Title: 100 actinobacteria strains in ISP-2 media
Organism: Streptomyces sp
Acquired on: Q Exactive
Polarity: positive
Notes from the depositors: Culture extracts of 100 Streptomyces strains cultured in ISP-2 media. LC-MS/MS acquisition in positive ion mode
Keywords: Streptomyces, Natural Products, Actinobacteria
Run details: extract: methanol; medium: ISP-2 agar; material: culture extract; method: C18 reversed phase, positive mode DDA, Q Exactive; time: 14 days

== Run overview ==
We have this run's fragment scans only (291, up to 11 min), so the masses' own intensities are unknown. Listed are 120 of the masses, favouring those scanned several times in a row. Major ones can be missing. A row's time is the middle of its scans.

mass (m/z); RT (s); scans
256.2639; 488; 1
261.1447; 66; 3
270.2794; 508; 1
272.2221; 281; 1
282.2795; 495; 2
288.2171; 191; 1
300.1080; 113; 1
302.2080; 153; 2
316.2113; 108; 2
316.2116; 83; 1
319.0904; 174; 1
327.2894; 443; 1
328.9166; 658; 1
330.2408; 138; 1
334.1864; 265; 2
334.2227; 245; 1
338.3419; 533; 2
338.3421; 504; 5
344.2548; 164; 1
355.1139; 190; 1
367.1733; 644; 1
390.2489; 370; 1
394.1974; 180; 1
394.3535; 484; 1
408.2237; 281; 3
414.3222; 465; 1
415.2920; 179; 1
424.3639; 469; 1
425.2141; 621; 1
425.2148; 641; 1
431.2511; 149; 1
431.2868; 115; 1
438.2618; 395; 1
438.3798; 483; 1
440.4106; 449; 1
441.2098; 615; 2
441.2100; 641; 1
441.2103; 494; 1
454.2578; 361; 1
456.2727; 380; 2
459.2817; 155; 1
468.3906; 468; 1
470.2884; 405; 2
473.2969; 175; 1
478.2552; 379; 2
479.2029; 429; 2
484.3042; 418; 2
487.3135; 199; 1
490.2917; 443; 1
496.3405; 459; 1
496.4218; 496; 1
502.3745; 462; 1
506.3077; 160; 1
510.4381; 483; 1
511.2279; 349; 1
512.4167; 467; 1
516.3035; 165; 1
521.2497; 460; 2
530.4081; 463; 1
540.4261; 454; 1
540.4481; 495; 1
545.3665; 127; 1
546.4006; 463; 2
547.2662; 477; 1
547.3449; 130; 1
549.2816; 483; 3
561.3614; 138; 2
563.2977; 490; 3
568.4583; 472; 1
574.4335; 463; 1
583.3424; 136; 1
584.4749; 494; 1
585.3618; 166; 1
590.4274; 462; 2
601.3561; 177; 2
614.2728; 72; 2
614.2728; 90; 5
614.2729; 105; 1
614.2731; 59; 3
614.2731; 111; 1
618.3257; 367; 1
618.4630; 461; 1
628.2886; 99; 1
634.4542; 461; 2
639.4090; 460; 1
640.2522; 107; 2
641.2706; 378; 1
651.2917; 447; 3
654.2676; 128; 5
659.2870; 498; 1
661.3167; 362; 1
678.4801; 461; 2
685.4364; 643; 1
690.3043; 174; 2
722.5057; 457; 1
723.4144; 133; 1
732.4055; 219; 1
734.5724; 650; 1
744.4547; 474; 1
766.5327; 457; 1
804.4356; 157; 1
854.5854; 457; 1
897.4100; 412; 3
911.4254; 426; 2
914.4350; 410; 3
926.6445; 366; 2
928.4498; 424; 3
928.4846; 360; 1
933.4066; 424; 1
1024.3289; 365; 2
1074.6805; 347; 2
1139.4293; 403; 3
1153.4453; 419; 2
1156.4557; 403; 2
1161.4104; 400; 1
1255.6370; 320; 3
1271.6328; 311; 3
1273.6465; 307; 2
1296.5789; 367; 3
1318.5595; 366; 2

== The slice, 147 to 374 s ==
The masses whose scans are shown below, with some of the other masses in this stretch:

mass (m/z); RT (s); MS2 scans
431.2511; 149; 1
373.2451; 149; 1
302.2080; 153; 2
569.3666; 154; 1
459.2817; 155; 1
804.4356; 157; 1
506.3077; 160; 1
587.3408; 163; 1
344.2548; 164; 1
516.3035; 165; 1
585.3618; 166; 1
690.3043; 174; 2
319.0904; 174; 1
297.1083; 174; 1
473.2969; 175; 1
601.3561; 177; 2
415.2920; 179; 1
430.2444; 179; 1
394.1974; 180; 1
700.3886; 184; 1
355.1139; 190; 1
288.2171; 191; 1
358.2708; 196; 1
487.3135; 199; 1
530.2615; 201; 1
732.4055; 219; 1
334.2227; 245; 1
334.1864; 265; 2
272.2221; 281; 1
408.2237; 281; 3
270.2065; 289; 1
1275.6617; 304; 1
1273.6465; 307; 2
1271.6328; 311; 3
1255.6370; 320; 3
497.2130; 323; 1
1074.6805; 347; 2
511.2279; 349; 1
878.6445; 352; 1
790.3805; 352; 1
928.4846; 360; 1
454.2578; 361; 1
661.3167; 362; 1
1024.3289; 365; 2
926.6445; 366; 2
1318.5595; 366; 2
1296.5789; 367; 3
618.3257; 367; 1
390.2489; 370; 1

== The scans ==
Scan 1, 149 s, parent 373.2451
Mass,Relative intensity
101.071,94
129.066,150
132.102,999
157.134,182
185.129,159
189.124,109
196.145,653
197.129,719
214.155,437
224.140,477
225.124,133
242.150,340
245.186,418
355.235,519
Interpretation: Ion C17H33N4O5+, likely [M+H]+ of C17H32N4O5; structure open.
Fragment ions: 355.235: C17H31N4O4+ loss of H2O; 245.186: C12H25N2O3+ loss of C5H8N2O2; 242.150: C11H20N3O3+ loss of C6H13NO2; 225.124: C11H17N2O3+ loss of C6H16N2O2; 224.140: C11H18N3O2+ loss of C6H15NO3; 214.155: C10H20N3O2+ loss of C7H13NO3; 197.129: C10H17N2O2+ loss of C7H16N2O3; 196.145: C10H18N3O+ loss of C7H15NO4; 189.124: C8H17N2O3+ loss of C9H16N2O2; 185.129: C9H17N2O2+ loss of C8H16N2O3; 157.134: C8H17N2O+; 132.102: C6H14NO2+; 129.066: C5H9N2O2+; 101.071: C4H9N2O+

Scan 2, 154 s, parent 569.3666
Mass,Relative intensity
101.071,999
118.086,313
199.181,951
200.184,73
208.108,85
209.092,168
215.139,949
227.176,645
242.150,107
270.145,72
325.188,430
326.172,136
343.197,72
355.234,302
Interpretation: Ion C27H49N6O7+, likely [M+H]+ of C27H48N6O7; structure open. Class: Polypeptides.
Fragment ions: 355.234: C17H31N4O4+; 343.197: C15H27N4O5+; 326.172: C15H24N3O5+; 325.188: C15H25N4O4+; 270.145: C12H20N3O4+; 242.150: C11H20N3O3+; 227.176: C12H23N2O2+; 215.139: C10H19N2O3+; 209.092: C10H13N2O3+; 208.108: C10H14N3O2+; 199.181: C11H23N2O+; 118.086: C5H12NO2+; 101.071: C4H9N2O+

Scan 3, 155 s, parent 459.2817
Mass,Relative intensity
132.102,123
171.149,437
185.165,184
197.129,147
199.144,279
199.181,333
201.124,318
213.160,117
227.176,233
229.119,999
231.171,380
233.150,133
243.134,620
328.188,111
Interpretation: Ion C21H39N4O7+, likely [M+H]+ of C21H38N4O7; structure open.
Fragment ions: 328.188: C15H26N3O5+ loss of C6H13NO2; 243.134: C11H19N2O4+; 233.150: C10H21N2O4+; 231.171: C11H23N2O3+; 229.119: C10H17N2O4+; 227.176: C12H23N2O2+; 213.160: C11H21N2O2+; 201.124: C9H17N2O3+; 199.181: C11H23N2O+; 199.144: C10H19N2O2+; 197.129: C10H17N2O2+; 185.165: C10H21N2O+; 171.149: C9H19N2O+; 132.102: C6H14NO2+

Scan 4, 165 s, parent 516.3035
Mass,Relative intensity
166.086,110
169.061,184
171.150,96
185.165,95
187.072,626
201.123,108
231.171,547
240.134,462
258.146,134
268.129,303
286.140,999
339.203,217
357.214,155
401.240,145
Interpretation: Ion C23H42N5O8+, likely [M+H]+ of C23H41N5O8; structure open.
Fragment ions: 401.240: C18H33N4O6+ loss of C5H9NO2; 357.214: C16H29N4O5+ loss of C7H13NO3; 339.203: C16H27N4O4+ loss of C7H15NO4; 286.140: C12H20N3O5+; 268.129: C12H18N3O4+; 258.146: C11H20N3O4+; 240.134: C11H18N3O3+; 231.171: C11H23N2O3+; 201.123: C9H17N2O3+; 187.072: C7H11N2O4+; 185.165: C10H21N2O+; 171.150: C9H19N2O+; 169.061: C7H9N2O3+; 166.086: C9H12NO2+

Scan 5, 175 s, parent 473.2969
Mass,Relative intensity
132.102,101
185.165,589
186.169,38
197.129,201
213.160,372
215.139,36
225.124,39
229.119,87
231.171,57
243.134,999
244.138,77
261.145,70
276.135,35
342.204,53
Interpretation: Ion C22H41N4O7+, likely [M+H]+ of C22H40N4O7; structure open.
Fragment ions: 261.145: C11H21N2O5+; 243.134: C11H19N2O4+; 231.171: C11H23N2O3+; 229.119: C10H17N2O4+; 213.160: C11H21N2O2+; 197.129: C10H17N2O2+; 185.165: C10H21N2O+; 132.102: C6H14NO2+

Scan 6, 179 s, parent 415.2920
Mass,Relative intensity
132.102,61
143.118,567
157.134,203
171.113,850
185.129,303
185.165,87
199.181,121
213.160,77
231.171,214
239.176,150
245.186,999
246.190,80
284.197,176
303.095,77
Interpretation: Ion C20H39N4O5+, likely [M+H]+ of C20H38N4O5; structure open.
Fragment ions: 284.197: C14H26N3O3+ loss of C6H13NO2; 245.186: C12H25N2O3+ loss of C8H14N2O2; 239.176: C13H23N2O2+ loss of C7H16N2O3; 231.171: C11H23N2O3+ loss of C9H16N2O2; 213.160: C11H21N2O2+; 199.181: C11H23N2O+; 185.165: C10H21N2O+; 185.129: C9H17N2O2+; 171.113: C8H15N2O2+; 157.134: C8H17N2O+; 143.118: C7H15N2O+; 132.102: C6H14NO2+

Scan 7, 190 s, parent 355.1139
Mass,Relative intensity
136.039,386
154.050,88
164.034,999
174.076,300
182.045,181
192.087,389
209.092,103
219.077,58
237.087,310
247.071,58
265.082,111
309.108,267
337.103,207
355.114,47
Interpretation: Ion C15H19N2O8+, likely [M+H]+ of C15H18N2O8; structure open.
Fragment ions: 355.114: precursor; 337.103: C15H17N2O7+ loss of H2O; 309.108: C14H17N2O6+ loss of CH2O2; 265.082: C12H13N2O5+ loss of C3H6O3; 247.071: C12H11N2O4+ loss of C3H8O4; 237.087: C11H13N2O4+ loss of C4H6O4; 219.077: C11H11N2O3+ loss of C4H8O5; 209.092: C10H13N2O3+ loss of C5H6O5; 192.087: C7H14NO5+ loss of C8H5NO3; 182.045: C8H8NO4+ loss of C7H11NO4; 174.076: C7H12NO4+ loss of C8H7NO4; 164.034: C8H6NO3+ loss of C7H13NO5; 154.050: C7H8NO3+; 136.039: C7H6NO2+

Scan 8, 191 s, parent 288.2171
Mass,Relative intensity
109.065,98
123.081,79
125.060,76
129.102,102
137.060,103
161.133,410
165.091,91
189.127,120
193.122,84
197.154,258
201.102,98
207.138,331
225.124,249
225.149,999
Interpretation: Ion C15H30NO4+, likely [M+NH4]+ of C15H26O4; structure open.
Fragment ions: 225.149: C13H21O3+; 207.138: C13H19O2+; 197.154: C12H21O2+ loss of C3H9NO2; 193.122: C12H17O2+; 189.127: C13H17O+; 161.133: C12H17+; 137.060: C8H9O2+; 125.060: C7H9O2+; 123.081: C8H11O+; 109.065: C7H9O+

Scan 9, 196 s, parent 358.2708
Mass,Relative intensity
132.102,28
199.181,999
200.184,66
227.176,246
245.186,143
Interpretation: Ion C18H36N3O4+, likely [M+H]+ of C18H35N3O4; structure open.
Candidates for C18H35N3O4 [M+H]+, with the chance of each: Leu-leu-leu, CC(C)CC(N)C(=O)NC(CC(C)C)C(=O)NC(CC(C)C)C(=O)O (0.17); Ile-Ile-Ile, CCC(C)C(N)C(=O)NC(C(=O)NC(C(=O)O)C(C)CC)C(C)CC (0.03); other (0.80)
Fragment ions: 245.186: C12H25N2O3+ loss of C6H11NO; 227.176: C12H23N2O2+ loss of C6H13NO2; 199.181: C11H23N2O+ loss of C7H13NO3

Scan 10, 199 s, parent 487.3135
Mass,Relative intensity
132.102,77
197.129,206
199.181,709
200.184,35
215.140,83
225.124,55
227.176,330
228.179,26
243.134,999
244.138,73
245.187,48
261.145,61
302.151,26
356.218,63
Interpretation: Ion C23H43N4O7+, likely [M+H]+ of C23H42N4O7; structure open.
Fragment ions: 356.218: C17H30N3O5+ loss of C6H13NO2; 261.145: C11H21N2O5+; 245.187: C12H25N2O3+; 243.134: C11H19N2O4+; 227.176: C12H23N2O2+; 225.124: C11H17N2O3+; 215.140: C10H19N2O3+; 199.181: C11H23N2O+; 197.129: C10H17N2O2+; 132.102: C6H14NO2+

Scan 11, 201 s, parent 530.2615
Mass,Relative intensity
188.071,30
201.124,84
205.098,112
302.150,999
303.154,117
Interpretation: Ion C26H36N5O7+, likely [M+H]+ of C26H35N5O7; structure open.
Candidates for C26H35N5O7 [M+H]+, with the chance of each: CCC(C)C(NC(=O)C(N)CC(=O)O)C(=O)N1CCCC1C(=O)NC(Cc1c[nH]c2ccccc12)C(=O)O (in silico) (0.06); CC(C)CC(NC(=O)C(N)CC(=O)O)C(=O)N1CCCC1C(=O)NC(Cc1c[nH]c2ccccc12)C(=O)O (in silico) (0.05); other (0.89)
Fragment ions: 302.150: C16H20N3O3+; 205.098: C11H13N2O2+; 201.124: C9H17N2O3+

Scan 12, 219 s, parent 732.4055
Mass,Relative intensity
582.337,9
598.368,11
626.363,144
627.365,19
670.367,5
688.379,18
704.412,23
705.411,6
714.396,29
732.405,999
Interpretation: Losses from the precursor: H2O to 714.396, CO to 704.412. Tentative formulas, best first: C47H55FNO5+ 0.82; C38H58N3O11+ 0.14. If right, neutral C47H54FNO5, [M+H]+. Assuming C47H55FNO5+: peaks explained: 714.396 C47H53FNO4+, 704.412 C46H55FNO4+, 688.379 C45H51FNO4+. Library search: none.

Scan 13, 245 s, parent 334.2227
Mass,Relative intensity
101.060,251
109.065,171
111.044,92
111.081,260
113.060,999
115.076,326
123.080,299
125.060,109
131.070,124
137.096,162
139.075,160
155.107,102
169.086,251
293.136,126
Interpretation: Ion C16H32NO6+, likely [M+NH4]+ of C16H28O6; structure open.
Fragment ions: 169.086: C9H13O3+; 155.107: C9H15O2+ loss of C7H17NO4; 139.075: C8H11O2+; 137.096: C9H13O+; 131.070: C6H11O3+; 125.060: C7H9O2+; 123.080: C8H11O+; 115.076: C6H11O2+; 113.060: C6H9O2+; 111.081: C7H11O+; 111.044: C6H7O2+; 109.065: C7H9O+; 101.060: C5H9O2+

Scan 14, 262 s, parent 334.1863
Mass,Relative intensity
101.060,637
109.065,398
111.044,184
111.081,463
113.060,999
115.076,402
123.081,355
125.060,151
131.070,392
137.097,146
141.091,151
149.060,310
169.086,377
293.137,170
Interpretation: Ion C15H28NO7+, likely [M+NH4]+ of C15H24O7; structure open.
Fragment ions: 169.086: C9H13O3+ loss of C6H15NO4; 149.060: C9H9O2+; 141.091: C8H13O2+ loss of C7H15NO5; 137.097: C9H13O+ loss of C6H15NO6; 131.070: C6H11O3+; 125.060: C7H9O2+; 123.081: C8H11O+; 115.076: C6H11O2+; 113.060: C6H9O2+; 111.081: C7H11O+; 111.044: C6H7O2+; 109.065: C7H9O+; 101.060: C5H9O2+

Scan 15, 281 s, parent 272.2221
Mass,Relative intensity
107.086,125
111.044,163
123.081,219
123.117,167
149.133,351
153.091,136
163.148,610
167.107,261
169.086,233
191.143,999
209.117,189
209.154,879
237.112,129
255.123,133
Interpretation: Ion C15H30NO3+, likely [M+NH4]+ of C15H26O3; structure open.
Fragment ions: 209.154: C13H21O2+; 191.143: C13H19O+; 163.148: C12H19+; 149.133: C11H17+; 123.117: C9H15+ loss of C6H15NO3; 123.081: C8H11O+; 111.044: C6H7O2+; 107.086: C8H11+

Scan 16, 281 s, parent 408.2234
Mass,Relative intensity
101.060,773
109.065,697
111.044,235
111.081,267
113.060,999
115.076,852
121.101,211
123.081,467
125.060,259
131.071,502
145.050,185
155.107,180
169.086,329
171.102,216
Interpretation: Ion C18H34NO9+, likely [M+NH4]+ of C18H30O9; structure open.
Fragment ions: 171.102: C9H15O3+; 169.086: C9H13O3+; 155.107: C9H15O2+; 145.050: C6H9O4+; 131.071: C6H11O3+; 125.060: C7H9O2+; 123.081: C8H11O+; 121.101: C9H13+; 115.076: C6H11O2+; 113.060: C6H9O2+; 111.081: C7H11O+; 111.044: C6H7O2+; 109.065: C7H9O+; 101.060: C5H9O2+

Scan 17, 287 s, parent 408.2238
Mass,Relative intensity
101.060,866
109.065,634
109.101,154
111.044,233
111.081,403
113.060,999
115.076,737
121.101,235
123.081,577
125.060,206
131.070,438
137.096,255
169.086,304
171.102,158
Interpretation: Ion C18H34NO9+, likely [M+NH4]+ of C18H30O9; structure open.
Fragment ions: 171.102: C9H15O3+; 169.086: C9H13O3+; 137.096: C9H13O+; 131.070: C6H11O3+; 125.060: C7H9O2+; 123.081: C8H11O+; 121.101: C9H13+; 115.076: C6H11O2+; 113.060: C6H9O2+; 111.081: C7H11O+; 111.044: C6H7O2+; 109.101: C8H13+; 109.065: C7H9O+; 101.060: C5H9O2+

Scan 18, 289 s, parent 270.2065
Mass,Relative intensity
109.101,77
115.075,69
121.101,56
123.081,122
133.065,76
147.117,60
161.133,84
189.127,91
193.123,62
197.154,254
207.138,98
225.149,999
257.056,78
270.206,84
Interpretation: Composition C15H28NO3+; not identified further.
Fragment ions: 270.206: precursor; 225.149: C13H21O3+ loss of C2H7N; 207.138: C13H19O2+; 197.154: C12H21O2+ loss of C3H7NO; 193.123: C12H17O2+; 189.127: C13H17O+; 161.133: C12H17+; 147.117: C11H15+; 133.065: C9H9O+; 123.081: C8H11O+ loss of C7H17NO2; 121.101: C9H13+ loss of C6H15NO3; 115.075: C6H11O2+ loss of C9H17NO; 109.101: C8H13+ loss of C7H15NO3

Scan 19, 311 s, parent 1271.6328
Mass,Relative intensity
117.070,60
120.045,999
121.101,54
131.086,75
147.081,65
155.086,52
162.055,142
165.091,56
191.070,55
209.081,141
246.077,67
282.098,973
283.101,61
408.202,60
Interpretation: By mass alone: 155.086 C12H11+, 131.086 C10H11+, 121.101 C9H13+, 117.070 C9H9+. No confident formula. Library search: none.

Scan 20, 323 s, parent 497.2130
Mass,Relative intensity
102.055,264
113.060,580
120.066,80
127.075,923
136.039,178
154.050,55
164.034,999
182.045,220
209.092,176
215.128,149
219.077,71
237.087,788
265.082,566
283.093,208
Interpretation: Ion C23H33N2O10+, likely [M+H]+ of C23H32N2O10; structure open. Class: Benzene and substituted derivatives.
Fragment ions: 283.093: C12H15N2O6+; 265.082: C12H13N2O5+; 237.087: C11H13N2O4+; 219.077: C11H11N2O3+; 215.128: C11H19O4+; 209.092: C10H13N2O3+; 182.045: C8H8NO4+; 164.034: C8H6NO3+; 154.050: C7H8NO3+; 136.039: C7H6NO2+; 127.075: C7H11O2+; 120.066: C4H10NO3+; 113.060: C6H9O2+; 102.055: C4H8NO2+

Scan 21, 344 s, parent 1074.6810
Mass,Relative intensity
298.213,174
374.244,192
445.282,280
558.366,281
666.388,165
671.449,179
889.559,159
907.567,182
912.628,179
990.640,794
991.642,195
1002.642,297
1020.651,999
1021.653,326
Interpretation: Losses from the precursor: 3 H2O to 1020.651, C6H10O5 to 912.628. No confident formula. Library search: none.

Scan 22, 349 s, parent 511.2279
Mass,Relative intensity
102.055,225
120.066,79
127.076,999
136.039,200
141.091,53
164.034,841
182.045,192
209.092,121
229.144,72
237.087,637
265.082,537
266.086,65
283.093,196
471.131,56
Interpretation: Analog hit: 2-ethyl-4-[(z)-2-[(3-formamido-2-hydroxybenzoyl)amino]but-2-enoyl]oxy-3-(2-methylbutanoyloxy)pentanoic acid | CC=C(NC(=O)c1cccc(NC=O)c1O)C(=O)OC(C)C(OC(=O)C(C)CC)C(CC)C(=O)O | [M+H]+ | delta +18.0106 | +H2O. 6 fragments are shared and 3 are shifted. That gives C24H35N2O10+. Suggests water added: a hydrated form, or a less dehydrated ion of the same compound. The formula is firmer than the structure.
Fragment ions: 283.093: C12H15N2O6+; 265.082: C12H13N2O5+; 237.087: C11H13N2O4+; 229.144: C12H21O4+; 182.045: C8H8NO4+; 164.034: C8H6NO3+; 136.039: C7H6NO2+; 127.076: C7H11O2+

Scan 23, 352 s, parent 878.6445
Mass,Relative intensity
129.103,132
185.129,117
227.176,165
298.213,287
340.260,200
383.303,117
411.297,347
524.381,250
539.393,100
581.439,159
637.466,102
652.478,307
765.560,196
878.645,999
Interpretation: By mass alone: 129.103 C6H13N2O+. No confident formula. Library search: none.

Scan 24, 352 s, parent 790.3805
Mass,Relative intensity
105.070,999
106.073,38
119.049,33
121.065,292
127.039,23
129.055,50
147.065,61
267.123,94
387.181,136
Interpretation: Tentative composition C44H56NO12+. Another ion of the same compound would help confirm this.
Fragment ions: 387.181: C22H27O6+; 267.123: C14H19O5+; 147.065: C6H11O4+; 129.055: C6H9O3+; 121.065: C8H9O+; 105.070: C8H9+

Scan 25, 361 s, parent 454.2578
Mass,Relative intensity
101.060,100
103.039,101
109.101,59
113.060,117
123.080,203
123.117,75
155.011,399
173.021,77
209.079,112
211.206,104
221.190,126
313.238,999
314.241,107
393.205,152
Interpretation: Composition C20H41NO8P+; not identified further. Class: Glycerophospholipids.
Fragment ions: 393.205: C18H34O7P+ loss of C2H7NO; 313.238: C18H33O4+ loss of C2H8NO4P; 221.190: C15H25O+; 211.206: C14H27O+; 173.021: C3H10O6P+; 155.011: C3H8O5P+; 123.117: C9H15+; 123.080: C8H11O+; 113.060: C6H9O2+; 109.101: C8H13+; 103.039: C4H7O3+; 101.060: C5H9O2+

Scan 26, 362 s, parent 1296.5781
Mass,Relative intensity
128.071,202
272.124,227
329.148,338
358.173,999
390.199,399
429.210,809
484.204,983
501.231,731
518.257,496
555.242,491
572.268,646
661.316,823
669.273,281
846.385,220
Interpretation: By mass alone: 128.071 C6H10NO2+. No confident formula. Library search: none.

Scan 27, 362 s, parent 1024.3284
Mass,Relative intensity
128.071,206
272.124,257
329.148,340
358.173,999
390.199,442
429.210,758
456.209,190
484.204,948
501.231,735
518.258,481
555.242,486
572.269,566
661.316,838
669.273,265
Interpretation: By mass alone: 128.071 C6H10NO2+. No confident formula. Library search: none.

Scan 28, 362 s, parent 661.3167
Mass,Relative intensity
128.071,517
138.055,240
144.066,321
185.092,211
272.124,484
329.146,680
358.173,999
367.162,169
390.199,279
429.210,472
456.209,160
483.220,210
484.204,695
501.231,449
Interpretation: Ion C26H45N8O12+, likely [M+H]+ of C26H44N8O12; structure open. Class: Carboxylic acids and derivatives.
Fragment ions: 484.204: C20H30N5O9+ loss of C6H15N3O3; 367.162: C16H23N4O6+; 185.092: C8H13N2O3+; 144.066: C6H10NO3+; 138.055: C7H8NO2+; 128.071: C6H10NO2+

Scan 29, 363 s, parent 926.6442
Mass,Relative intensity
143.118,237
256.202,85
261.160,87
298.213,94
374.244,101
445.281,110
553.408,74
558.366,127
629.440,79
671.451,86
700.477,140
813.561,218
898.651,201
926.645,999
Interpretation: Losses from the precursor: CO to 898.651. By mass alone: 143.118 C7H15N2O+. No confident formula. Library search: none.

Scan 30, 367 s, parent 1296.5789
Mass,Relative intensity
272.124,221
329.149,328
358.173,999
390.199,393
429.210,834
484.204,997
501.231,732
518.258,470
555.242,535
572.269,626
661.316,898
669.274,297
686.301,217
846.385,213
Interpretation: No confident formula. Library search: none.

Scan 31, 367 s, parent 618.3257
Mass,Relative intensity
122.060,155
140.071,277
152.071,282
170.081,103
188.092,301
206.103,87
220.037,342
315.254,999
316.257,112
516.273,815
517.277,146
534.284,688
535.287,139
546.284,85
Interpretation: By mass alone: 170.081 C8H12NO3+, 152.071 C8H10NO2+, 140.071 C7H10NO2+, 122.060 C7H8NO+. No confident formula. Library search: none.

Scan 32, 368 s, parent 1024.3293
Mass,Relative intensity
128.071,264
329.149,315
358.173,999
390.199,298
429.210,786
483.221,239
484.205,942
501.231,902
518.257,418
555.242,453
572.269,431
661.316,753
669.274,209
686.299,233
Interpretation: By mass alone: 128.071 C6H10NO2+. No confident formula. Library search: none.

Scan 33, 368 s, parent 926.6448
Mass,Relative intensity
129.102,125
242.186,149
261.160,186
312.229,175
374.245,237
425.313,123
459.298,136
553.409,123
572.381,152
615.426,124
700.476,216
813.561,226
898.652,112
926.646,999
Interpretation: Losses from the precursor: CO to 898.652. By mass alone: 129.102 C6H13N2O+. No confident formula. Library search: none.

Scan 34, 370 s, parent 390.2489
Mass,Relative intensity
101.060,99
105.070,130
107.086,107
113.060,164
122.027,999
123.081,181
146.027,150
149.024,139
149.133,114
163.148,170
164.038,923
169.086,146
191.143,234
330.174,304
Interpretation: Tentative composition C19H36NO7+. This spectrum alone may not be enough to confirm it. Much of the strong signal is not assigned to this ion.

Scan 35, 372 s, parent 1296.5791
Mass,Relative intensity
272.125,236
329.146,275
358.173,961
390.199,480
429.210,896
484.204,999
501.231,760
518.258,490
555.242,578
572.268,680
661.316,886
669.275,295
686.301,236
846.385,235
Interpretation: No confident formula. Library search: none.

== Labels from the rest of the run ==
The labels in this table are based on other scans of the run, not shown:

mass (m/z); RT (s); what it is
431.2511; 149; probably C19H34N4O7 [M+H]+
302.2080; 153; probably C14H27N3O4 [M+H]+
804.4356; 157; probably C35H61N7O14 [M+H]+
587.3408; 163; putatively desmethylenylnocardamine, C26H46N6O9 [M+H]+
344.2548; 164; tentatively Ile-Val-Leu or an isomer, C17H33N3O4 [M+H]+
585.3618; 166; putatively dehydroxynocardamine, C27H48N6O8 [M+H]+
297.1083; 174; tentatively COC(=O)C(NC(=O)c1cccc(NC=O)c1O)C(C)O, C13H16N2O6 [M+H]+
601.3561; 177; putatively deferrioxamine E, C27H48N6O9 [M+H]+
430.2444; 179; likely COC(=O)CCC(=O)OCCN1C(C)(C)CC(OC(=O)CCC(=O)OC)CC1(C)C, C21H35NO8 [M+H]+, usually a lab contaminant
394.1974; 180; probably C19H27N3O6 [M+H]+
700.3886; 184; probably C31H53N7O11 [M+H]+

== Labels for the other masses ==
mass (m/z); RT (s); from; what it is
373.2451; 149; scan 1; probably C17H32N4O5 [M+H]+
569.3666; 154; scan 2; probably C27H48N6O7 [M+H]+
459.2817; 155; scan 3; probably C21H38N4O7 [M+H]+
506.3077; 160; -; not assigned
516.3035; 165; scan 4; probably C23H41N5O8 [M+H]+
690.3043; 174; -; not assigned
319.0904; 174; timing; probably [M+Na]+ of the molecule that gives 297.1083 (tentatively COC(=O)C(NC(=O)c1cccc(NC=O)c1O)C(C)O)
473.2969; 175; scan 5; probably C22H40N4O7 [M+H]+
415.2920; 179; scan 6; probably C20H38N4O5 [M+H]+
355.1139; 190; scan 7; probably C15H18N2O8 [M+H]+
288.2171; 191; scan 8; probably C15H26O4 [M+NH4]+
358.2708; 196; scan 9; probably C18H35N3O4 [M+H]+
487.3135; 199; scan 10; probably C23H42N4O7 [M+H]+
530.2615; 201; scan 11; probably C26H35N5O7 [M+H]+
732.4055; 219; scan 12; not assigned
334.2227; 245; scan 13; probably C16H28O6 [M+NH4]+
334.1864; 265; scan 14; probably C15H24O7 [M+NH4]+
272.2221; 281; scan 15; probably C15H26O3 [M+NH4]+
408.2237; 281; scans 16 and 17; probably C18H30O9 [M+NH4]+
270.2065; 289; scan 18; C15H28NO3+
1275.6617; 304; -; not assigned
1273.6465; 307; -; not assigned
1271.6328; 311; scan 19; not assigned
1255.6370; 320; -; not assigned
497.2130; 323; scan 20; probably C23H32N2O10 [M+H]+
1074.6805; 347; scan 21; not assigned
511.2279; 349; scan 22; C24H35N2O10+
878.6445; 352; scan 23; not assigned
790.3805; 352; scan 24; tentatively C44H56NO12+
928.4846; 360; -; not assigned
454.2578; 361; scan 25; C20H41NO8P+
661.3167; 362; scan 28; probably C26H44N8O12 [M+H]+
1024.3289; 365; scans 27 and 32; not assigned
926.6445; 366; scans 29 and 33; not assigned
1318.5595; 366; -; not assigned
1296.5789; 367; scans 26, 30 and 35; not assigned
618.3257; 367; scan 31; not assigned
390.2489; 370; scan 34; tentatively C19H36NO7+ (the spectrum may be mixed)

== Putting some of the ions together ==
- At 174 s, 2 masses probably come from one molecule, tentatively COC(=O)C(NC(=O)c1cccc(NC=O)c1O)C(C)O (C13H16N2O6): 297.1083 [M+H]+ and 319.0904 [M+Na]+.